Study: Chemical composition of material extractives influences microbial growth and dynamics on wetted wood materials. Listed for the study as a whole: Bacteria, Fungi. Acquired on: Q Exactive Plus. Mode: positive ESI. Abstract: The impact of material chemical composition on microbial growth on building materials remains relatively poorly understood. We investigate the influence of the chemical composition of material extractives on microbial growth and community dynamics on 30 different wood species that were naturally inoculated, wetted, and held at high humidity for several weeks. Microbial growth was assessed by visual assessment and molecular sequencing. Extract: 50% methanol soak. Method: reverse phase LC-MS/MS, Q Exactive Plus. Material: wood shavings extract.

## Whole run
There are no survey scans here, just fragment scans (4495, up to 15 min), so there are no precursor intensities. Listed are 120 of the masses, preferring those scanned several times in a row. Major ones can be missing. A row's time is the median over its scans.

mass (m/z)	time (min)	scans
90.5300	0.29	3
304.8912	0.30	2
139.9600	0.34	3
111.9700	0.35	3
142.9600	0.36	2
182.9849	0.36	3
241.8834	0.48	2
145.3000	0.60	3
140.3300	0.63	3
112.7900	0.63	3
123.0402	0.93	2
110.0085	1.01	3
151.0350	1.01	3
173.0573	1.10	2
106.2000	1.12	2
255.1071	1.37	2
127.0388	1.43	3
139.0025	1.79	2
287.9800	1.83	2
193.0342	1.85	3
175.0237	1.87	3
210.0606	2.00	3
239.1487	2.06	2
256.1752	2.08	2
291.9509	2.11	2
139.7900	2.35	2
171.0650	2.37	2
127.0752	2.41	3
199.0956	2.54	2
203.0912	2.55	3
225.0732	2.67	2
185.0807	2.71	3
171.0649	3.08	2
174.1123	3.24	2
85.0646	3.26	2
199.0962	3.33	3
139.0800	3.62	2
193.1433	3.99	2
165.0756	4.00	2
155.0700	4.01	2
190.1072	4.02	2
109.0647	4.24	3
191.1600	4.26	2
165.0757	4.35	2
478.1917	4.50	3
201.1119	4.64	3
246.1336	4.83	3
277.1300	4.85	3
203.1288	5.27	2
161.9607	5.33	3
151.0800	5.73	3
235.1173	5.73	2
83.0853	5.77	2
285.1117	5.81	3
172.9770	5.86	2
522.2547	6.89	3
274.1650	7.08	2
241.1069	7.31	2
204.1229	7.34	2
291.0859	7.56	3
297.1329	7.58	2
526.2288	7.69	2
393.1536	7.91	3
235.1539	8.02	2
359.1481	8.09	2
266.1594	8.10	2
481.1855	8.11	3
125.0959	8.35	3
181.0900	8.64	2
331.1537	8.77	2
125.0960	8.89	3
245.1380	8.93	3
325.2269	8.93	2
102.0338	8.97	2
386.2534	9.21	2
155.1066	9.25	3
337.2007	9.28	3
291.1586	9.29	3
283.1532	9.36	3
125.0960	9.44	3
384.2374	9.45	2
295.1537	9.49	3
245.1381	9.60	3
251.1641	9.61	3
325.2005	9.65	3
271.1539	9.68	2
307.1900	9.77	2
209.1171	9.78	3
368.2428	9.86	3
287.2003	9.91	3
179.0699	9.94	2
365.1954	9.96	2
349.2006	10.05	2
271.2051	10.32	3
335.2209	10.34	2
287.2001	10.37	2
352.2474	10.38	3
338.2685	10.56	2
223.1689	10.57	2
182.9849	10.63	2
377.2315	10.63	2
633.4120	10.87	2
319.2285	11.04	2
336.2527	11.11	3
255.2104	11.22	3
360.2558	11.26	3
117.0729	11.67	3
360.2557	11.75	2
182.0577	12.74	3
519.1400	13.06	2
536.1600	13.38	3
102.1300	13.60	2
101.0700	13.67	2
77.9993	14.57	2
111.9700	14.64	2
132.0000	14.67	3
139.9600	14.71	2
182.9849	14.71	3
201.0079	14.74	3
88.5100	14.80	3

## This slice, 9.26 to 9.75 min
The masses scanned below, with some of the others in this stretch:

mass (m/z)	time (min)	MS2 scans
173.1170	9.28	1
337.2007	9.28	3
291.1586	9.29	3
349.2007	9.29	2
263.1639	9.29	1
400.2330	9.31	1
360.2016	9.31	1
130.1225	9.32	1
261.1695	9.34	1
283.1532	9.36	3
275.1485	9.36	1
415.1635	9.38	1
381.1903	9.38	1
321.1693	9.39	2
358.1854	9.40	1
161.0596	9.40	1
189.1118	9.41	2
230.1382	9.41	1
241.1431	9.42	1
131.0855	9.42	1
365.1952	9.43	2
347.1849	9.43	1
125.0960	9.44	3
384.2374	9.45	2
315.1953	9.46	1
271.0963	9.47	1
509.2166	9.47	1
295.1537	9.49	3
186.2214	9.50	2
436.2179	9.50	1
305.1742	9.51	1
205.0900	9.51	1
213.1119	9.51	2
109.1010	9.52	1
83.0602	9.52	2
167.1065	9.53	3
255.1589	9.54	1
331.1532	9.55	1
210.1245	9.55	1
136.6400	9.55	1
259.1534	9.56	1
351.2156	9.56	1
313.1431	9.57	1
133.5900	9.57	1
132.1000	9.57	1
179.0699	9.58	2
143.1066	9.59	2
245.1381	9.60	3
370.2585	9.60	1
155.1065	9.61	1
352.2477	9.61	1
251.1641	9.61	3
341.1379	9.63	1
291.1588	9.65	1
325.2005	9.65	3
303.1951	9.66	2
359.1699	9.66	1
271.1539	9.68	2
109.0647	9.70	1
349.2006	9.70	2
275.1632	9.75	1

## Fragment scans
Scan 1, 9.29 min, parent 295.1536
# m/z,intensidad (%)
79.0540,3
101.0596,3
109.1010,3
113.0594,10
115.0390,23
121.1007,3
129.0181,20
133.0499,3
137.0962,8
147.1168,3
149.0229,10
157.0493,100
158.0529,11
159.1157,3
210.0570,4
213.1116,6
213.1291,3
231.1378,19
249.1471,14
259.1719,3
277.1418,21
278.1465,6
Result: Likely formula C16H22O5 ([M+H]+, ion C16H23O5+).
Assigned peaks: m/z 113.0594 C6H9O2+; m/z 115.0390 C5H7O3+; m/z 129.0181 C5H5O4+; m/z 137.0962 C9H13O+; m/z 149.0229 C8H5O3+; m/z 157.0493 C7H9O4+; m/z 213.1116 C11H17O4+; m/z 231.1378 C15H19O2+

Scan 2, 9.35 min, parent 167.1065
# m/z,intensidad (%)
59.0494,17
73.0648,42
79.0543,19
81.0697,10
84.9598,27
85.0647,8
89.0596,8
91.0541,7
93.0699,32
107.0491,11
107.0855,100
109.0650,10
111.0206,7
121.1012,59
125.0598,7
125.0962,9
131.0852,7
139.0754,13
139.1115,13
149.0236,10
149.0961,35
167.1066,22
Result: Composition C10H15O2+; not identified further.
Assigned peaks: m/z 59.0494 C3H7O+; m/z 73.0648 C4H9O+; m/z 79.0543 C6H7+; m/z 81.0697 C6H9+; m/z 85.0647 C5H9O+; m/z 91.0541 C7H7+; m/z 93.0699 C7H9+; m/z 107.0491 C7H7O+; m/z 107.0855 C8H11+; m/z 109.0650 C7H9O+; m/z 121.1012 C9H13+; m/z 125.0598 C7H9O2+; m/z 125.0962 C8H13O+; m/z 131.0852 C10H11+; m/z 139.0754 C8H11O2+; m/z 139.1115 C9H15O+; m/z 149.0961 C10H13O+; m/z 167.1066 C10H15O2+ (precursor)

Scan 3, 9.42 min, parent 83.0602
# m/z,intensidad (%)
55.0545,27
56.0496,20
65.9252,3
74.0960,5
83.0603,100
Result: Likely formula C4H6N2 ([M+H]+, ion C4H7N2+).

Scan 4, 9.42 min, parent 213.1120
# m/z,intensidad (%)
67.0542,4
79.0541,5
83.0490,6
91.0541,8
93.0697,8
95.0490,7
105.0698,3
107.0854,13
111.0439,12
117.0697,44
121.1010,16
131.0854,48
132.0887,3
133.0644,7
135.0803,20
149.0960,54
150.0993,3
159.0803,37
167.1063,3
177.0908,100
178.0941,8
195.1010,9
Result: Composition C11H17O4+; not identified further.
Assigned peaks: m/z 79.0541 C6H7+; m/z 83.0490 C5H7O+; m/z 91.0541 C7H7+; m/z 93.0697 C7H9+; m/z 95.0490 C6H7O+; m/z 107.0854 C8H11+; m/z 111.0439 C6H7O2+; m/z 117.0697 C9H9+; m/z 121.1010 C9H13+; m/z 131.0854 C10H11+; m/z 133.0644 C9H9O+; m/z 135.0803 C9H11O+; m/z 149.0960 C10H13O+; m/z 159.0803 C11H11O+; m/z 177.0908 C11H13O2+; m/z 195.1010 C11H15O3+

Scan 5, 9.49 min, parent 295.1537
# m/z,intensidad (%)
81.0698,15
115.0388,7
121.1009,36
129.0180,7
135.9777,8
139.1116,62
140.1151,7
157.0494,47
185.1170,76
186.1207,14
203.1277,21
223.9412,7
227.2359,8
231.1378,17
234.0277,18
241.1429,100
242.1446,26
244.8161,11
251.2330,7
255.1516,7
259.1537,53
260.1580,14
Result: Best ion formula, uncertain: C16H23O5+.
Assigned peaks: m/z 81.0698 C6H9+; m/z 115.0388 C5H7O3+; m/z 121.1009 C9H13+; m/z 129.0180 C5H5O4+; m/z 139.1116 C9H15O+; m/z 157.0494 C7H9O4+; m/z 185.1170 C10H17O3+; m/z 203.1277 C10H19O4+; m/z 231.1378 C15H19O2+; m/z 241.1429 C13H21O4+
Structure candidates for C16H22O5 [M+H]+, most likely first: 10-(4-hydroxyphenoxy)-10-oxodecanoic acid, O=C(O)CCCCCCCCC(=O)Oc1ccc(O)cc1 18%; 10-(3-hydroxyphenoxy)-10-oxodecanoic acid, O=C(O)CCCCCCCCC(=O)Oc1cccc(O)c1 4%; 10-(2-hydroxyphenoxy)-10-oxodecanoic acid, O=C(O)CCCCCCCCC(=O)Oc1ccccc1O 3%; none of these 75%

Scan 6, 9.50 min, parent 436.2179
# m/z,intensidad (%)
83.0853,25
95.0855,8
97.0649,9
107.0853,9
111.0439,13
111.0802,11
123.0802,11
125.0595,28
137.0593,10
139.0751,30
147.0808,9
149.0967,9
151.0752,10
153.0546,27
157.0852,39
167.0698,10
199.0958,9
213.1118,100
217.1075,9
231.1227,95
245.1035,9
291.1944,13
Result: Tentative formulas, best first: C19H34NO10+ 0.84; C20H38NO5S2+ 0.13. Top candidate: [M+NH4]+ of C19H30O10. If C19H34NO10+: assigned product ions: 291.1944 C18H27O3+, 231.1227 C11H19O5+, 217.1075 C10H17O5+, 213.1118 C11H17O4+, 199.0958 C10H15O4+, 167.0698 C9H11O3+, 157.0852 C8H13O3+, 153.0546 C8H9O3+, 151.0752 C9H11O2+, 149.0967 C10H13O+, 147.0808 C10H11O+, 139.0751 C8H11O2+, 137.0593 C8H9O2+, 125.0595 C7H9O2+, 123.0802 C8H11O+, 111.0802 C7H11O+, 111.0439 C6H7O2+, 107.0853 C8H11+, 97.0649 C6H9O+, 95.0855 C7H11+, 83.0853 C6H11+. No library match.

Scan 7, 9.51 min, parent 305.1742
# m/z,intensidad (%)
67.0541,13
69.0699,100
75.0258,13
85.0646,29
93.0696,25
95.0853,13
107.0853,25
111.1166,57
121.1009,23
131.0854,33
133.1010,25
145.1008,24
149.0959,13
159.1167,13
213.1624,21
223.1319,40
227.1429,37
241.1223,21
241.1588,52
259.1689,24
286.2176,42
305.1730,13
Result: Composition C18H25O4+; not identified further.
Assigned peaks: m/z 67.0541 C5H7+; m/z 69.0699 C5H9+; m/z 85.0646 C5H9O+; m/z 93.0696 C7H9+; m/z 95.0853 C7H11+; m/z 107.0853 C8H11+; m/z 111.1166 C8H15+; m/z 121.1009 C9H13+; m/z 131.0854 C10H11+; m/z 133.1010 C10H13+; m/z 145.1008 C11H13+; m/z 149.0959 C10H13O+; m/z 159.1167 C12H15+; m/z 223.1319 C13H19O3+; m/z 227.1429 C16H19O+; m/z 241.1223 C16H17O2+; m/z 241.1588 C17H21O+; m/z 259.1689 C17H23O2+; m/z 305.1730 C18H25O4+ (precursor)

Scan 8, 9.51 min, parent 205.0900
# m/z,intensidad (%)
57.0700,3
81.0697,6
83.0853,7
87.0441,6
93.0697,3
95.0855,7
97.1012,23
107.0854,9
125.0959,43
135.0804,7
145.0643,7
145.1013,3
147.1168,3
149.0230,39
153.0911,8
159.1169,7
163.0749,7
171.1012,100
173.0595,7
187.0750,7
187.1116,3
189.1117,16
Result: Precursor loses H2S to 171.1012. Low-mass fragments fit 171.1012 C9H15O3+, 125.0959 C8H13O+, 97.1012 C7H13+, 95.0855 C7H11+, 87.0441 C4H7O2+, 83.0853 C6H11+, 81.0697 C6H9+. No confident formula. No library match.

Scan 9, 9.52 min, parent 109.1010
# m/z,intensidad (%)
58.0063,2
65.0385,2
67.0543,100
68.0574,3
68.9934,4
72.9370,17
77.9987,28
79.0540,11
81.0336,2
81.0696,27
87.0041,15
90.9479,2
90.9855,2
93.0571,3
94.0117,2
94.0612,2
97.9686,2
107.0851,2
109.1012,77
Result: Best ion formula, uncertain: C8H13+. This scan alone may not settle the call.
Assigned peaks: m/z 67.0543 C5H7+; m/z 79.0540 C6H7+; m/z 81.0696 C6H9+; m/z 109.1012 C8H13+ (precursor)

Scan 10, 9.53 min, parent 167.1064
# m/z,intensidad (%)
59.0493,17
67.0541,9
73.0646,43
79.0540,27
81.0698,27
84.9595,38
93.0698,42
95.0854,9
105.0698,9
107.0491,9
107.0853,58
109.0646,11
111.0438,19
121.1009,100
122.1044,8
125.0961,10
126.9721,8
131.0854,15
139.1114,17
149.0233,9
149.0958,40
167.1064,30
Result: Composition C10H15O2+; not identified further.
Assigned peaks: m/z 59.0493 C3H7O+; m/z 67.0541 C5H7+; m/z 73.0646 C4H9O+; m/z 79.0540 C6H7+; m/z 81.0698 C6H9+; m/z 93.0698 C7H9+; m/z 95.0854 C7H11+; m/z 105.0698 C8H9+; m/z 107.0491 C7H7O+; m/z 107.0853 C8H11+; m/z 109.0646 C7H9O+; m/z 111.0438 C6H7O2+; m/z 121.1009 C9H13+; m/z 125.0961 C8H13O+; m/z 131.0854 C10H11+; m/z 139.1114 C9H15O+; m/z 149.0958 C10H13O+; m/z 167.1064 C10H15O2+ (precursor)

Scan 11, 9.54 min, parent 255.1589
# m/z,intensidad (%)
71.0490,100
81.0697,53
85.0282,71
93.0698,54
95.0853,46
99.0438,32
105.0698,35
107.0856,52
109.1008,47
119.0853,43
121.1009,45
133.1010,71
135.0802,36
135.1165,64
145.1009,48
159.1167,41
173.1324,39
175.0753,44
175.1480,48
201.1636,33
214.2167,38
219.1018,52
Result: Best ion formula, uncertain: C14H23O4+.
Assigned peaks: m/z 71.0490 C4H7O+; m/z 81.0697 C6H9+; m/z 85.0282 C4H5O2+; m/z 93.0698 C7H9+; m/z 95.0853 C7H11+; m/z 99.0438 C5H7O2+; m/z 105.0698 C8H9+; m/z 107.0856 C8H11+; m/z 109.1008 C8H13+; m/z 119.0853 C9H11+; m/z 121.1009 C9H13+; m/z 133.1010 C10H13+; m/z 135.0802 C9H11O+; m/z 135.1165 C10H15+; m/z 145.1009 C11H13+; m/z 159.1167 C12H15+; m/z 173.1324 C13H17+; m/z 175.0753 C11H11O2+; m/z 175.1480 C13H19+

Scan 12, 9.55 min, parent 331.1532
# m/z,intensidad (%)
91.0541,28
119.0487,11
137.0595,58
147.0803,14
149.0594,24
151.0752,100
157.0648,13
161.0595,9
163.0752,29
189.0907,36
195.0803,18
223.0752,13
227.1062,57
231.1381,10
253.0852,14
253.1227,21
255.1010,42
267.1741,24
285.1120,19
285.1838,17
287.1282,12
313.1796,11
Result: Likely formula C19H22O5 ([M+H]+, ion C19H23O5+).
Assigned peaks: m/z 91.0541 C7H7+; m/z 119.0487 C8H7O+; m/z 137.0595 C8H9O2+; m/z 147.0803 C10H11O+; m/z 149.0594 C9H9O2+; m/z 151.0752 C9H11O2+; m/z 157.0648 C11H9O+; m/z 161.0595 C10H9O2+; m/z 163.0752 C10H11O2+; m/z 189.0907 C12H13O2+; m/z 195.0803 C14H11O+; m/z 227.1062 C15H15O2+; m/z 231.1381 C15H19O2+; m/z 253.0852 C16H13O3+; m/z 253.1227 C17H17O2+; m/z 255.1010 C16H15O3+; m/z 285.1120 C17H17O4+; m/z 287.1282 C17H19O4+

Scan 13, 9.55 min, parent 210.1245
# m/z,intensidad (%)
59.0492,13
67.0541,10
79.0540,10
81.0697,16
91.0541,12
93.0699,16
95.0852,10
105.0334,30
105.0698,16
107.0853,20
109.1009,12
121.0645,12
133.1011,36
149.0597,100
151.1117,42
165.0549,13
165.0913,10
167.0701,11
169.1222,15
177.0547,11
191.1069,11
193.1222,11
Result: Low-mass fragments fit 169.1222 C10H17O2+, 165.0913 C10H13O2+, 151.1117 C10H15O+, 133.1011 C10H13+, 121.0645 C8H9O+, 109.1009 C8H13+, 107.0853 C8H11+, 105.0698 C8H9+, 95.0852 C7H11+, 93.0699 C7H9+, 91.0541 C7H7+, 81.0697 C6H9+, 79.0540 C6H7+, 67.0541 C5H7+, 59.0492 C3H7O+. Tentative formulas, best first: C8H21NO3P+ 0.18. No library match.

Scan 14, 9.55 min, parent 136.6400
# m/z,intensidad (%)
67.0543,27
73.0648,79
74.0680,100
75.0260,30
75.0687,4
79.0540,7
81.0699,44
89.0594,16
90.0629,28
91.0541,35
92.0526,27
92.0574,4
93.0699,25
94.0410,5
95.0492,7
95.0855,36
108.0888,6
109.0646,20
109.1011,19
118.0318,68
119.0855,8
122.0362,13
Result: No confident formula. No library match.

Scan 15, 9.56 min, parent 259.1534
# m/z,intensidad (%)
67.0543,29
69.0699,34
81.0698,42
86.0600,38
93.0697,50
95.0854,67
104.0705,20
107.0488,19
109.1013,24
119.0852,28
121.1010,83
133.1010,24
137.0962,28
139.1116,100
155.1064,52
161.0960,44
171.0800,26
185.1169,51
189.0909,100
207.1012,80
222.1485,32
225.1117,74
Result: Best ion formula, uncertain: C13H23O5+.
Assigned peaks: m/z 67.0543 C5H7+; m/z 69.0699 C5H9+; m/z 81.0698 C6H9+; m/z 93.0697 C7H9+; m/z 95.0854 C7H11+; m/z 107.0488 C7H7O+; m/z 109.1013 C8H13+; m/z 119.0852 C9H11+; m/z 121.1010 C9H13+; m/z 133.1010 C10H13+; m/z 137.0962 C9H13O+; m/z 139.1116 C9H15O+; m/z 155.1064 C9H15O2+; m/z 161.0960 C11H13O+; m/z 171.0800 C12H11O+; m/z 185.1169 C10H17O3+; m/z 189.0909 C12H13O2+; m/z 207.1012 C12H15O3+; m/z 225.1117 C12H17O4+
Structure candidates for C13H22O5 [M+H]+, most likely first: (5-acetyloxy-3,4,6-trimethyloxan-2-yl)methyl acetate, CC(=O)OCC1OC(C)C(OC(C)=O)C(C)C1C 3%; CCC1OC(C)C(C)C(OC(C)=O)C1OC(C)=O 3%; 3-[(2S,3S,5R)-3-acetyloxy-5-ethyloxolan-2-yl]propyl acetate, CCC1CC(OC(C)=O)C(CCCOC(C)=O)O1 3%; (3-acetyloxy-4,5,6-trimethyloxan-2-yl)methyl acetate, CC(=O)OCC1OC(C)C(C)C(C)C1OC(C)=O 3%; none of these 88%

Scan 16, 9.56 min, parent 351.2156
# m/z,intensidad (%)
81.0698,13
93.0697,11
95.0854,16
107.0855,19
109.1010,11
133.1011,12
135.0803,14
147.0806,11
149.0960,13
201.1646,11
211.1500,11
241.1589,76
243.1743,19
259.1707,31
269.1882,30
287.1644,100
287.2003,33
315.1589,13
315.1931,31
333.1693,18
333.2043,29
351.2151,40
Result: Likely formula C20H30O5 ([M+H]+, ion C20H31O5+).
Assigned peaks: m/z 81.0698 C6H9+; m/z 93.0697 C7H9+; m/z 95.0854 C7H11+; m/z 107.0855 C8H11+; m/z 109.1010 C8H13+; m/z 133.1011 C10H13+; m/z 135.0803 C9H11O+; m/z 147.0806 C10H11O+; m/z 149.0960 C10H13O+; m/z 241.1589 C17H21O+; m/z 243.1743 C17H23O+; m/z 287.1644 C18H23O3+; m/z 287.2003 C19H27O2+; m/z 333.2043 C20H29O4+; m/z 351.2151 C20H31O5+ (precursor)

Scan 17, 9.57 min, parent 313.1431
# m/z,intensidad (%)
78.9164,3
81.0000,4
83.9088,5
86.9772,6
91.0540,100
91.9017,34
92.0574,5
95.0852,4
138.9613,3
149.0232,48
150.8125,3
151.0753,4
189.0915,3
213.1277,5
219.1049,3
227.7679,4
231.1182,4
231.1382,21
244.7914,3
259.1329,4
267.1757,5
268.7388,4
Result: [M+H]+ of C19H20O4; probably Benzyl butyl phthalate, CCCCOC(=O)c1ccccc1C(=O)OCc1ccccc1 or a near isomer. Class: Benzene and substituted derivatives.
Assigned peaks: m/z 91.0540 C7H7+; m/z 149.0232 C8H5O3+; m/z 151.0753 C9H11O2+; m/z 213.1277 C15H17O+; m/z 231.1382 C15H19O2+
Structure candidates for C19H20O4 [M+H]+, most likely first: Benzyl butyl phthalate, CCCCOC(=O)c1ccccc1C(=O)OCc1ccccc1 27%; 1-O-benzyl 2-O-(2-methylpropyl) benzene-1,2-dicarboxylate, CC(C)COC(=O)c1ccccc1C(=O)OCc1ccccc1 3%; none of these 70%

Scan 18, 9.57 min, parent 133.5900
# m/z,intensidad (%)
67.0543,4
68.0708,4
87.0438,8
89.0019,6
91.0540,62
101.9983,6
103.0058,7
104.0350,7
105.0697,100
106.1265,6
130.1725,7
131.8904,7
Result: No confident formula. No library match.

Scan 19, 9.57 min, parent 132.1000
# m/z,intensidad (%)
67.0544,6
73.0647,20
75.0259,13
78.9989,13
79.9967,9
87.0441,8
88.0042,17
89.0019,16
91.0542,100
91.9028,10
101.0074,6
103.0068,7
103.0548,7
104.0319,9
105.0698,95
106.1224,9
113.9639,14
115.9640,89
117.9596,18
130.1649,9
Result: Low-mass fragments fit 87.0441 C4H7O2+, 73.0647 C4H9O+. No confident formula. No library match.

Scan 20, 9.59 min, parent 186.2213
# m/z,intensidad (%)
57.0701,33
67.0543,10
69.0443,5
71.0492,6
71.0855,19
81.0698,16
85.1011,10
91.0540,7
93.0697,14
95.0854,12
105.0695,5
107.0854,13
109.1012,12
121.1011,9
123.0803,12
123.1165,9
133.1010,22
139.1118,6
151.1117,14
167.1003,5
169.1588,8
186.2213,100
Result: Composition C12H28N+; not identified further.

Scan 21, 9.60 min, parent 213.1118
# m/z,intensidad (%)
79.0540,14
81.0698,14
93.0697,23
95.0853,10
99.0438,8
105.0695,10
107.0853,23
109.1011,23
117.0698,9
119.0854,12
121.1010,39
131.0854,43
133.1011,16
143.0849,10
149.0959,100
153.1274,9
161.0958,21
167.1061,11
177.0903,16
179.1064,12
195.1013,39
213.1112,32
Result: Composition C11H17O4+; not identified further.
Assigned peaks: m/z 79.0540 C6H7+; m/z 81.0698 C6H9+; m/z 93.0697 C7H9+; m/z 95.0853 C7H11+; m/z 99.0438 C5H7O2+; m/z 105.0695 C8H9+; m/z 107.0853 C8H11+; m/z 109.1011 C8H13+; m/z 117.0698 C9H9+; m/z 119.0854 C9H11+; m/z 121.1010 C9H13+; m/z 131.0854 C10H11+; m/z 133.1011 C10H13+; m/z 149.0959 C10H13O+; m/z 167.1061 C10H15O2+; m/z 177.0903 C11H13O2+; m/z 195.1013 C11H15O3+; m/z 213.1112 C11H17O4+ (precursor)

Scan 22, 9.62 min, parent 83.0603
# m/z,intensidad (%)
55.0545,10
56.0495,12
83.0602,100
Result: Likely formula C4H6N2 ([M+H]+, ion C4H7N2+).
Assigned peaks: m/z 56.0495 C3H6N+; m/z 83.0602 C4H7N2+ (precursor)
Structure candidates for C4H6N2 [M+H]+, most likely first: Fomepizole, Cc1cn[nH]c1 19%; 4-methylimidazole, Cc1cnc[nH]1 5%; N-methylpyrazole, Cn1cccn1 4%; 5-methyl-1H-pyrazole, Cc1ccn[nH]1 3%; 1-Methylimidazole, Cn1ccnc1 3%; none of these 66%

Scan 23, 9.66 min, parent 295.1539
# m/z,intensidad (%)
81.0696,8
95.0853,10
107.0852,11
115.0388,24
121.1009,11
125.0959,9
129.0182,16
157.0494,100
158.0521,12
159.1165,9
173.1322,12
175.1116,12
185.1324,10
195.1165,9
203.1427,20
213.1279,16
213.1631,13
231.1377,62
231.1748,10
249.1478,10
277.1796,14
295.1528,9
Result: Likely formula C16H22O5 ([M+H]+, ion C16H23O5+).
Assigned peaks: m/z 81.0696 C6H9+; m/z 95.0853 C7H11+; m/z 107.0852 C8H11+; m/z 115.0388 C5H7O3+; m/z 121.1009 C9H13+; m/z 125.0959 C8H13O+; m/z 129.0182 C5H5O4+; m/z 157.0494 C7H9O4+; m/z 159.1165 C12H15+; m/z 173.1322 C13H17+; m/z 175.1116 C12H15O+; m/z 185.1324 C14H17+; m/z 195.1165 C15H15+; m/z 203.1427 C14H19O+; m/z 213.1279 C15H17O+; m/z 231.1377 C15H19O2+; m/z 249.1478 C15H21O3+; m/z 295.1528 C16H23O5+ (precursor)

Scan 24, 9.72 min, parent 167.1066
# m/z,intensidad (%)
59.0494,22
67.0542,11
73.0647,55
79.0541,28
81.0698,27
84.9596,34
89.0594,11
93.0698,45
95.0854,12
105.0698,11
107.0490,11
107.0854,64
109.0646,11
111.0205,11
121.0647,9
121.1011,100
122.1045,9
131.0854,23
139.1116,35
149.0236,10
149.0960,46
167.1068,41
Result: Composition C10H15O2+; not identified further.
Assigned peaks: m/z 59.0494 C3H7O+; m/z 67.0542 C5H7+; m/z 73.0647 C4H9O+; m/z 79.0541 C6H7+; m/z 81.0698 C6H9+; m/z 93.0698 C7H9+; m/z 95.0854 C7H11+; m/z 105.0698 C8H9+; m/z 107.0490 C7H7O+; m/z 107.0854 C8H11+; m/z 109.0646 C7H9O+; m/z 121.0647 C8H9O+; m/z 121.1011 C9H13+; m/z 131.0854 C10H11+; m/z 139.1116 C9H15O+; m/z 149.0960 C10H13O+; m/z 167.1068 C10H15O2+ (precursor)

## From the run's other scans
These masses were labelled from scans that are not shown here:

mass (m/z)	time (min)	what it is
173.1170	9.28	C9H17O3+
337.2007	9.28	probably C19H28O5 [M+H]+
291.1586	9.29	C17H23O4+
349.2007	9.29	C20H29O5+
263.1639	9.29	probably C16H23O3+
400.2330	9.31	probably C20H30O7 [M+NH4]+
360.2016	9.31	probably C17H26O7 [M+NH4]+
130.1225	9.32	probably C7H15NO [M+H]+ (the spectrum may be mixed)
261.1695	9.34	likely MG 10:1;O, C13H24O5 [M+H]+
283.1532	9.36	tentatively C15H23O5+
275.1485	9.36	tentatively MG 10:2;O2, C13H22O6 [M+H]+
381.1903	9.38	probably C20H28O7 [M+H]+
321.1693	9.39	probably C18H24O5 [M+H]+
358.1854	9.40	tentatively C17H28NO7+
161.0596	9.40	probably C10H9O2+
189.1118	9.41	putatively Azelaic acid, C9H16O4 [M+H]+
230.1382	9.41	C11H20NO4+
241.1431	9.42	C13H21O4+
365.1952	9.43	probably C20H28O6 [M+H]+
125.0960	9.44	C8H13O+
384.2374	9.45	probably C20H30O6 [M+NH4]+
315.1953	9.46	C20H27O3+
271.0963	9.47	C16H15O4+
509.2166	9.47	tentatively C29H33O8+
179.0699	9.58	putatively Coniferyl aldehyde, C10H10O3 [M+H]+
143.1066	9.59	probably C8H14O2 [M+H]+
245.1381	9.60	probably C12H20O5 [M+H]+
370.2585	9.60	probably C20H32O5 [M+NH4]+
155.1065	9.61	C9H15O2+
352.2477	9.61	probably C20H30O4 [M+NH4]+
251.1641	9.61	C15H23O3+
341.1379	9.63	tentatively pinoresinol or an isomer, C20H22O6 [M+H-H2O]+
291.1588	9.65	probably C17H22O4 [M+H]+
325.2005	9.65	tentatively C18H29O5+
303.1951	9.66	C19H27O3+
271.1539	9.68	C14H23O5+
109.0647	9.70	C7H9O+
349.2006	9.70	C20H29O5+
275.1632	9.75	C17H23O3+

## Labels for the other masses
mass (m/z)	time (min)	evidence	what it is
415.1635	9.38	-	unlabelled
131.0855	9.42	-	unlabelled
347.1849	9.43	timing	probably [M+H-H2O]+ of the molecule that gives 365.1952 (C20H28O6)
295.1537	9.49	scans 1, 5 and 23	probably C16H22O5 [M+H]+
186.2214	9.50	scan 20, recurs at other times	probably C12H28N+ (perhaps background, or a peak's tail)
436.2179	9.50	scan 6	unlabelled
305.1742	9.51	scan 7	C18H25O4+
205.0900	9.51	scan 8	unlabelled
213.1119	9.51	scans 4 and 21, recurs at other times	C11H17O4+ (perhaps background, or a peak's tail)
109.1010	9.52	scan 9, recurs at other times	tentatively C8H13+ (perhaps background, or a peak's tail)
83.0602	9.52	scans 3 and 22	probably C4H6N2 [M+H]+
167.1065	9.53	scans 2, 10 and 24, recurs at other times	C10H15O2+ (perhaps background, or a peak's tail)
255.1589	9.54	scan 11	tentatively C14H23O4+
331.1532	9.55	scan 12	probably C19H22O5 [M+H]+
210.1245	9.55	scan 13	unlabelled
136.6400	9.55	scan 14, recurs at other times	unlabelled (perhaps background, or a peak's tail)
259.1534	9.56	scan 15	tentatively C13H23O5+
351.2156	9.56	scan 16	probably C20H30O5 [M+H]+
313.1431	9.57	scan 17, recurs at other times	likely Benzyl butyl phthalate or an isomer, C19H20O4 [M+H]+, usually a lab contaminant (perhaps background, or a peak's tail)
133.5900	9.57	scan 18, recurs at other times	unlabelled (perhaps background, or a peak's tail)
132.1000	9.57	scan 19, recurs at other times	unlabelled (perhaps background, or a peak's tail)
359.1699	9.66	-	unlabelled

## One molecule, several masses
- At 9.43 min, 2 masses probably come from one molecule, C20H28O6: 365.1952 [M+H]+ and 347.1849 [M+H-H2O]+.